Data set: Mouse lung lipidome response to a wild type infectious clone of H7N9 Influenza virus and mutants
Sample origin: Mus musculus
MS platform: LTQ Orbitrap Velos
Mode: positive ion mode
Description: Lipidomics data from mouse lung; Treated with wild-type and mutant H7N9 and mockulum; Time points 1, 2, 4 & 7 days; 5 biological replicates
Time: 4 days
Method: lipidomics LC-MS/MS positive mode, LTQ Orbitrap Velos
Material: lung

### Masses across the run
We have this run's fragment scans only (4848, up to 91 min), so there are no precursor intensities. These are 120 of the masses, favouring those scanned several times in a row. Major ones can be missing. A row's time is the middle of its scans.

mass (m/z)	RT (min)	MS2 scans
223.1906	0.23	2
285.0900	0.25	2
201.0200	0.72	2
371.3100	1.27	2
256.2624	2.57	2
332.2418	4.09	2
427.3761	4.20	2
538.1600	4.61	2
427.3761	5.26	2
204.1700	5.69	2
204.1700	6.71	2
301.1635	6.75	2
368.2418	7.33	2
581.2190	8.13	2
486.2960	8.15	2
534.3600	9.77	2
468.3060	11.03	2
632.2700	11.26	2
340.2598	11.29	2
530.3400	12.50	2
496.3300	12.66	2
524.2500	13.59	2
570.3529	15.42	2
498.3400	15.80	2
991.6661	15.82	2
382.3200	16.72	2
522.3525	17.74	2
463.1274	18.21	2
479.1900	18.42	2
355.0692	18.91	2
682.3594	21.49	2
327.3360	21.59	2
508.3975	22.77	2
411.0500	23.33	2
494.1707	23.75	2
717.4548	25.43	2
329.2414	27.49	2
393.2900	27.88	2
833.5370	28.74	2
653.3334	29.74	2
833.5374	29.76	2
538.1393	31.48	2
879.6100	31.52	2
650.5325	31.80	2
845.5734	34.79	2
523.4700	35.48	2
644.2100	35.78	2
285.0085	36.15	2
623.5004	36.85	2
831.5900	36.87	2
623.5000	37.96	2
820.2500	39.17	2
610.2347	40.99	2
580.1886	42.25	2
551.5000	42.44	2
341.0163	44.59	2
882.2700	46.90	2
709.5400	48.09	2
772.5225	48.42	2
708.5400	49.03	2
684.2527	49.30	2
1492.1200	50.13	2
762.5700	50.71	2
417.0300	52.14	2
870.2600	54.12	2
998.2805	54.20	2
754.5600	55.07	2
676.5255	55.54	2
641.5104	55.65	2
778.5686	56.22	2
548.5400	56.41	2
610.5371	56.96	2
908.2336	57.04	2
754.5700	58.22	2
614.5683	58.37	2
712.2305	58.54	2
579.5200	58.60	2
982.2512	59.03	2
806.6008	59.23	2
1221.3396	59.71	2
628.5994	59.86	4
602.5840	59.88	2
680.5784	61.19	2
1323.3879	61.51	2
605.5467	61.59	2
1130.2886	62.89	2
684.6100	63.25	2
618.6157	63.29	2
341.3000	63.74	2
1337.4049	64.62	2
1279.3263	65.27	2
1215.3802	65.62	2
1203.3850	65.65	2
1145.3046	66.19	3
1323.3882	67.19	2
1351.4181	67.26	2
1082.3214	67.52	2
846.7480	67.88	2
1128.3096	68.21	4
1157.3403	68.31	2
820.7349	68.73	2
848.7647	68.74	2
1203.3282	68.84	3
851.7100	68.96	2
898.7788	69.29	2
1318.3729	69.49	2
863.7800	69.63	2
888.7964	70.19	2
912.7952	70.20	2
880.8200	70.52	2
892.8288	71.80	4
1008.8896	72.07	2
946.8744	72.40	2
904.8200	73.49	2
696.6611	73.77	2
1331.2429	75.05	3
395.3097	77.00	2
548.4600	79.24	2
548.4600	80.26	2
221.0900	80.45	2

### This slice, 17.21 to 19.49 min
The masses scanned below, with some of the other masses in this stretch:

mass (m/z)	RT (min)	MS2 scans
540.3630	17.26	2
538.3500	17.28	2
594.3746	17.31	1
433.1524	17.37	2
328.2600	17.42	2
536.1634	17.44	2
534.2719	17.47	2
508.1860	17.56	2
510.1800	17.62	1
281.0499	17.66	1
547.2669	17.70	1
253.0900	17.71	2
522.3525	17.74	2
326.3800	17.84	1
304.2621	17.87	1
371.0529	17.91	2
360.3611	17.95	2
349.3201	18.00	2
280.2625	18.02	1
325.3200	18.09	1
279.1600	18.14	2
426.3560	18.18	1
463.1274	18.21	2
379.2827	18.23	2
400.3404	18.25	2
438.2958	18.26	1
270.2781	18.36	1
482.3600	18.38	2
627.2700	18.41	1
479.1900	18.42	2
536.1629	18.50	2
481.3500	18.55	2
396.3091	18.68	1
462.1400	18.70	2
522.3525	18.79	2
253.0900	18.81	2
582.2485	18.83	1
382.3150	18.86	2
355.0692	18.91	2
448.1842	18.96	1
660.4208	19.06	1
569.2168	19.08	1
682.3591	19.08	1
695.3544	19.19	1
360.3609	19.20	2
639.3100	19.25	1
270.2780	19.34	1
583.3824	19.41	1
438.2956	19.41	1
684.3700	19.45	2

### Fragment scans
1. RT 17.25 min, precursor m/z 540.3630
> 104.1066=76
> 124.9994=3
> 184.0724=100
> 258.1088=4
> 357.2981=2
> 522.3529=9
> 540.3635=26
Ion C26H55NO8P+, likely [M+H]+ of C26H54NO8P; structure open. Class: Glycerophospholipids.
Assigned peaks:
104.1066 = C5H14NO+
184.0724 = C5H15NO4P+
522.3529 = C26H53NO7P+ (H2O lost)
540.3635 = C26H55NO8P+ precursor

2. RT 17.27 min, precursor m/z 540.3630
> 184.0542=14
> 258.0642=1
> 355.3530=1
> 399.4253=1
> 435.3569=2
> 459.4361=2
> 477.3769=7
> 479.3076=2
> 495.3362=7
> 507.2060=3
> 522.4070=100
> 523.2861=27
Composition C26H55NO8P+; not identified further. A better scan would help confirm this. Some main peaks are unassigned, so the spectrum may be mixed.

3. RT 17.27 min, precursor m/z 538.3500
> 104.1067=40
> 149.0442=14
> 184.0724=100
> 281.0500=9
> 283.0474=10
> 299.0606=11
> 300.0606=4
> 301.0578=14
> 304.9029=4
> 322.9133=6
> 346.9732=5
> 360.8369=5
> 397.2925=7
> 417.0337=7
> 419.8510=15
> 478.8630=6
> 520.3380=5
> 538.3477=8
Probably LPC 18:1;O, C26H52NO8P, as [M+H]+.
Assigned peaks:
104.1067 = C5H14NO+
149.0442 = C5H9O5+
184.0724 = C5H15NO4P+
397.2925 = C23H41O5+
520.3380 = C26H51NO7P+ (H2O lost)
538.3477 = C26H53NO8P+ precursor

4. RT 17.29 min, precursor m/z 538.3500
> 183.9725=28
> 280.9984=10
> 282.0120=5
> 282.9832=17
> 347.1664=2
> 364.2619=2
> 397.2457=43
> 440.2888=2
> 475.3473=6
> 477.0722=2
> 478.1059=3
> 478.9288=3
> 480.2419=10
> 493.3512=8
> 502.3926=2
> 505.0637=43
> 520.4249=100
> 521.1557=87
Composition C26H53NO8P+; not identified further. A better scan would help confirm this. Some main peaks are unassigned, so the spectrum may be mixed.

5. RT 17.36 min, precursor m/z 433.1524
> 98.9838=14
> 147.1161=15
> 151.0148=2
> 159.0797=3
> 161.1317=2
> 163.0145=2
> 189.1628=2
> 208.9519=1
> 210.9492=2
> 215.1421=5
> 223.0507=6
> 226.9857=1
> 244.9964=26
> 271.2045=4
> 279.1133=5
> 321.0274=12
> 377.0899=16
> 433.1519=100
Neutral losses: C4H8 to 377.0899. Small ions: 161.1317 C12H17+, 147.1161 C11H15+.

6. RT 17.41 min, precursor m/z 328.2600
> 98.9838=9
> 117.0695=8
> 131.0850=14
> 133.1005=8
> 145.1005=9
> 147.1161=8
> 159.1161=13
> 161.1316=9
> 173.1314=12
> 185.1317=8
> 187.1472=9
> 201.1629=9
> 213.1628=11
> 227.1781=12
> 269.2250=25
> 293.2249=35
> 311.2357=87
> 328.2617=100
Best ion formula, uncertain: C22H34NO+.
Assigned peaks:
117.0695 = C9H9+
131.0850 = C10H11+
133.1005 = C10H13+
145.1005 = C11H13+
147.1161 = C11H15+
159.1161 = C12H15+
161.1316 = C12H17+
173.1314 = C13H17+
185.1317 = C14H17+
187.1472 = C14H19+
201.1629 = C15H21+
213.1628 = C16H21+
227.1781 = C17H23+
269.2250 = C20H29+ (C2H5NO lost)
293.2249 = C22H29+ (H2O + NH3 lost)
311.2357 = C22H31O+ (NH3 lost)
328.2617 = C22H34NO+ precursor

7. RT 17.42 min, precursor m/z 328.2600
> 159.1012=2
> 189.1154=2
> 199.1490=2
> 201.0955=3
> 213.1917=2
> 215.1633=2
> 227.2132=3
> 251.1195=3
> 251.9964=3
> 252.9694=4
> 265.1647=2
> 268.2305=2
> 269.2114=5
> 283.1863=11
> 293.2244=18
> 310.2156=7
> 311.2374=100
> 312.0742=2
Best ion formula, uncertain: C22H34NO+. A better scan would help confirm this.

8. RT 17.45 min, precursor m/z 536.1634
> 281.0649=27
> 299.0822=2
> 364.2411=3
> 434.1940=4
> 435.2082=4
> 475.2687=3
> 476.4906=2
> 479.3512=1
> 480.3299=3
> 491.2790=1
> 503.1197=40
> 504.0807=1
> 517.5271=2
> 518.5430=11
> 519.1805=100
Reads as siloxane background ion. A better scan would help confirm this.

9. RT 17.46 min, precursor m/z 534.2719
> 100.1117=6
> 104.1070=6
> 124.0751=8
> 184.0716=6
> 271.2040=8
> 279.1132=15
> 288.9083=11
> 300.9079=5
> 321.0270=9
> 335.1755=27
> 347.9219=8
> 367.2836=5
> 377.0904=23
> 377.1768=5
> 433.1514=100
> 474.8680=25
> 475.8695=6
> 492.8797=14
Small ions: 124.0751 C7H10NO+, 104.1070 C5H14NO+, 100.1117 C6H14N+.

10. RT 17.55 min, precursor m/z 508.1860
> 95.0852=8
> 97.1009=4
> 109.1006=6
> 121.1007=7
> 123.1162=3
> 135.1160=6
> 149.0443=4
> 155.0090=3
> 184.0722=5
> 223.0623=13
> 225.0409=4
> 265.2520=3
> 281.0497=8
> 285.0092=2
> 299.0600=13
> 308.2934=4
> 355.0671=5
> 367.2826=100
Reads as siloxane background ion.

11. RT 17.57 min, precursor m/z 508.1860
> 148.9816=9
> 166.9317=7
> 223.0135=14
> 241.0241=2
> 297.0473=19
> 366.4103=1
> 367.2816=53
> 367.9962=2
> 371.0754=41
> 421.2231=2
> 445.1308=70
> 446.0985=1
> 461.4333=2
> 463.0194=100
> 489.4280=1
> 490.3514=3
Reads as siloxane background ion. A better scan would help confirm this.

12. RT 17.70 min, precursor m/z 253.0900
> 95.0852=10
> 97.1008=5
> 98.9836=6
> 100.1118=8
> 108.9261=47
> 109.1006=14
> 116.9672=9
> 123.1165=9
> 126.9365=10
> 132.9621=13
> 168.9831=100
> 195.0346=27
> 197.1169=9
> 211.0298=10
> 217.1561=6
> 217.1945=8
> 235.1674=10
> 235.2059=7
Small ions: 123.1165 C9H15+, 109.1006 C8H13+, 97.1008 C7H13+, 95.0852 C7H11+.

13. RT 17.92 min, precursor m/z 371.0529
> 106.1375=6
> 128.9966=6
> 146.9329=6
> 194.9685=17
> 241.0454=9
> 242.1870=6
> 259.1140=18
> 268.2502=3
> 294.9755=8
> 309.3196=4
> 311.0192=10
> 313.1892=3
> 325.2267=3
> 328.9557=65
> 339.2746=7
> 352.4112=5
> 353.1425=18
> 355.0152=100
Reads as metal adduct ion. A better scan would help confirm this.

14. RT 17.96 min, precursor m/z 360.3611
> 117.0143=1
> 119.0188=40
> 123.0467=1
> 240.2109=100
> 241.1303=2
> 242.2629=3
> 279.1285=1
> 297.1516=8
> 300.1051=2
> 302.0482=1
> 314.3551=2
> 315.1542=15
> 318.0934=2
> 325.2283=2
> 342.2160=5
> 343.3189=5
Composition C25H46N+; not identified further. A better scan would help confirm this. Some main peaks are unassigned, so the spectrum may be mixed.

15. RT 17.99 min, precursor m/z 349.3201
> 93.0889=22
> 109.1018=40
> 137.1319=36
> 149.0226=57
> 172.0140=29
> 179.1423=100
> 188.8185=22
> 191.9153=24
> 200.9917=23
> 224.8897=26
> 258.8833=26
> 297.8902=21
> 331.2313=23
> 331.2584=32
Best ion formula, uncertain: C22H41N2O+.

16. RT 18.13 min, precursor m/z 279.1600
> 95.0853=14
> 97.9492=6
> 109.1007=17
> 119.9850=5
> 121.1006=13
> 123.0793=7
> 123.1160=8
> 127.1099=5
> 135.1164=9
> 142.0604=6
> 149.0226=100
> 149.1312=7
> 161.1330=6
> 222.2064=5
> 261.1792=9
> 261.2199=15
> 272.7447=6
Small ions: 149.1312 C11H17+, 135.1164 C10H15+, 123.1160 C9H15+, 121.1006 C9H13+, 109.1007 C8H13+, 95.0853 C7H11+.

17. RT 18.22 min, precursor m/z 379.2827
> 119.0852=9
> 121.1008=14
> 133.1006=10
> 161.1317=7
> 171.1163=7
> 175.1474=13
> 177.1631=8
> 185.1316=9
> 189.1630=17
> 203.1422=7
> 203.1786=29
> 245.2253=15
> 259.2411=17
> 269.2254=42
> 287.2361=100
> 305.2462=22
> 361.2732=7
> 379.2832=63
Ion C23H39O4+, likely [M+H]+ of C23H38O4; structure open. Class: Glycerolipids.
Assigned peaks:
119.0852 = C9H11+
121.1008 = C9H13+
133.1006 = C10H13+
161.1317 = C12H17+
171.1163 = C13H15+
175.1474 = C13H19+
177.1631 = C13H21+
185.1316 = C14H17+
189.1630 = C14H21+
203.1422 = C14H19O+
203.1786 = C15H23+
245.2253 = C18H29+
259.2411 = C19H31+
269.2254 = C20H29+
287.2361 = C20H31O+ (C3H8O3 lost)
305.2462 = C20H33O2+ (C3H6O2 lost)
361.2732 = C23H37O3+ (H2O lost)
379.2832 = C23H39O4+ precursor

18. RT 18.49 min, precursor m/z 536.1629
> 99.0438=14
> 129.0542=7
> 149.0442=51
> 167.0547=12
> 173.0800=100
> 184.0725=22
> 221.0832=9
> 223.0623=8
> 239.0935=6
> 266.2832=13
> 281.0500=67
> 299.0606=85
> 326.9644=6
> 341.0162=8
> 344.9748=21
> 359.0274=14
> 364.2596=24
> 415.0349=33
Small ions: 129.0542 C6H9O3+, 99.0438 C5H7O2+.

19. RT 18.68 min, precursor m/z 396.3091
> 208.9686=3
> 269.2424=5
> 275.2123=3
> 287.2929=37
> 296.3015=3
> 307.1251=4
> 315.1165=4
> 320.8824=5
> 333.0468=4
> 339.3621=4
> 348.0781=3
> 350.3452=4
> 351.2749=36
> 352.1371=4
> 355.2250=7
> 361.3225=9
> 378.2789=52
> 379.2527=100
Best ion formula, uncertain: C23H42NO4+.

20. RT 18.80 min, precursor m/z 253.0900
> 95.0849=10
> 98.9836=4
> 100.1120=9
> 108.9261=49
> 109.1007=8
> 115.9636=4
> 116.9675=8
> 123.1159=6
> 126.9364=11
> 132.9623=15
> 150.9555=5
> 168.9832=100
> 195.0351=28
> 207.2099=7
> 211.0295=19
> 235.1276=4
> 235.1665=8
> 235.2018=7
Small ions: 123.1159 C9H15+, 109.1007 C8H13+, 95.0849 C7H11+.

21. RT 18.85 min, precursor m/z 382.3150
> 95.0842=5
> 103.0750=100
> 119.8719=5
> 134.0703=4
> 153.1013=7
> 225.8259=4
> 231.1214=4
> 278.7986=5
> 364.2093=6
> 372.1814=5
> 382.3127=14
Small ions: 103.0750 C5H11O2+.

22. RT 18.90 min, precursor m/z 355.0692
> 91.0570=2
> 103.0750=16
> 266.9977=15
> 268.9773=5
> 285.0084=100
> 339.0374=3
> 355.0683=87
Reads as siloxane background ion.

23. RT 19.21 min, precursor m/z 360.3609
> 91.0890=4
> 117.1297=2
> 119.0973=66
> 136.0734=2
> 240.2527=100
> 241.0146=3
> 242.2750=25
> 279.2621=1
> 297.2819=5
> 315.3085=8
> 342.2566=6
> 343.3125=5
Composition C25H46N+; not identified further. A better scan would help confirm this. Some main peaks are unassigned, so the spectrum may be mixed.

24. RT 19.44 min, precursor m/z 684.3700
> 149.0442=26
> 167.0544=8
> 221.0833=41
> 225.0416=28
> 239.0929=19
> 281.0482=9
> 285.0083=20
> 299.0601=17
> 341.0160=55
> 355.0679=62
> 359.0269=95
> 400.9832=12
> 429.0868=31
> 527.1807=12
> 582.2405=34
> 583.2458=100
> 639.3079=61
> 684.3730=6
Reads as siloxane background ion.

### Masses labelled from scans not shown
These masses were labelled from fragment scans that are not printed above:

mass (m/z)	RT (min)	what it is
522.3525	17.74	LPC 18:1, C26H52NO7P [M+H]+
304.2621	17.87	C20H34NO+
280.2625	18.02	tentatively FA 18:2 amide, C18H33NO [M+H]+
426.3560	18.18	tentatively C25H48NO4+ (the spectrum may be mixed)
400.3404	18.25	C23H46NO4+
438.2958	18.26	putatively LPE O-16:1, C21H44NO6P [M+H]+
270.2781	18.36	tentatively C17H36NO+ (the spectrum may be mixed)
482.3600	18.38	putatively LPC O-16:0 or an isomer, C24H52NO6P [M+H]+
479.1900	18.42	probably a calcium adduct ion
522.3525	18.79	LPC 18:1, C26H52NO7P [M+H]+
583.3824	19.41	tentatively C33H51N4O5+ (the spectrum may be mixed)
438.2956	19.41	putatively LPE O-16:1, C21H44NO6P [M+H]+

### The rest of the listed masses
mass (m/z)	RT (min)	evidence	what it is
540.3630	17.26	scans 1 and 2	probably C26H54NO8P [M+H]+
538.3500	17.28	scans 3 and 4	likely LPC 18:1;O, C26H52NO8P [M+H]+
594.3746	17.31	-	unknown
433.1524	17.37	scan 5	unknown
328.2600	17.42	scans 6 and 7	tentatively C22H34NO+
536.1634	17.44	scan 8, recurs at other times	probably a siloxane background ion (perhaps background, or a peak's tail)
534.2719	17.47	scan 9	unknown
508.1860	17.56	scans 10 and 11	probably a siloxane background ion
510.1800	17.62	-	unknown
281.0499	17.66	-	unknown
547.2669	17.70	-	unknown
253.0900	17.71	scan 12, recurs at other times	unknown (perhaps background, or a peak's tail)
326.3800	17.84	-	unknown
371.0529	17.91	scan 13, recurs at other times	probably a metal adduct ion (perhaps background, or a peak's tail)
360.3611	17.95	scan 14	probably C25H46N+ (the spectrum may be mixed)
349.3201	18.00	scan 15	tentatively C22H41N2O+
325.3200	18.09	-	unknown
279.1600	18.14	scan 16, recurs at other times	unknown (perhaps background, or a peak's tail)
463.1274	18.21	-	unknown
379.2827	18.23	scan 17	probably C23H38O4 [M+H]+
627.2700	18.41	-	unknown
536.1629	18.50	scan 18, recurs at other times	unknown (perhaps background, or a peak's tail)
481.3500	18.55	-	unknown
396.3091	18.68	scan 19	tentatively C23H42NO4+
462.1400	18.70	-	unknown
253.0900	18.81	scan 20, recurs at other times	unknown (perhaps background, or a peak's tail)
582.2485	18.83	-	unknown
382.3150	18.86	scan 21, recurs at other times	unknown (perhaps background, or a peak's tail)
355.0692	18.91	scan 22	probably a siloxane background ion
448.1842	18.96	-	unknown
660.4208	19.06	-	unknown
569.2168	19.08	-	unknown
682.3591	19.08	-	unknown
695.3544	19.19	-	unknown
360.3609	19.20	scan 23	probably C25H46N+ (the spectrum may be mixed)
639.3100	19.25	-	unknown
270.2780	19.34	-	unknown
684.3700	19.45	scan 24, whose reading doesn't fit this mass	unknown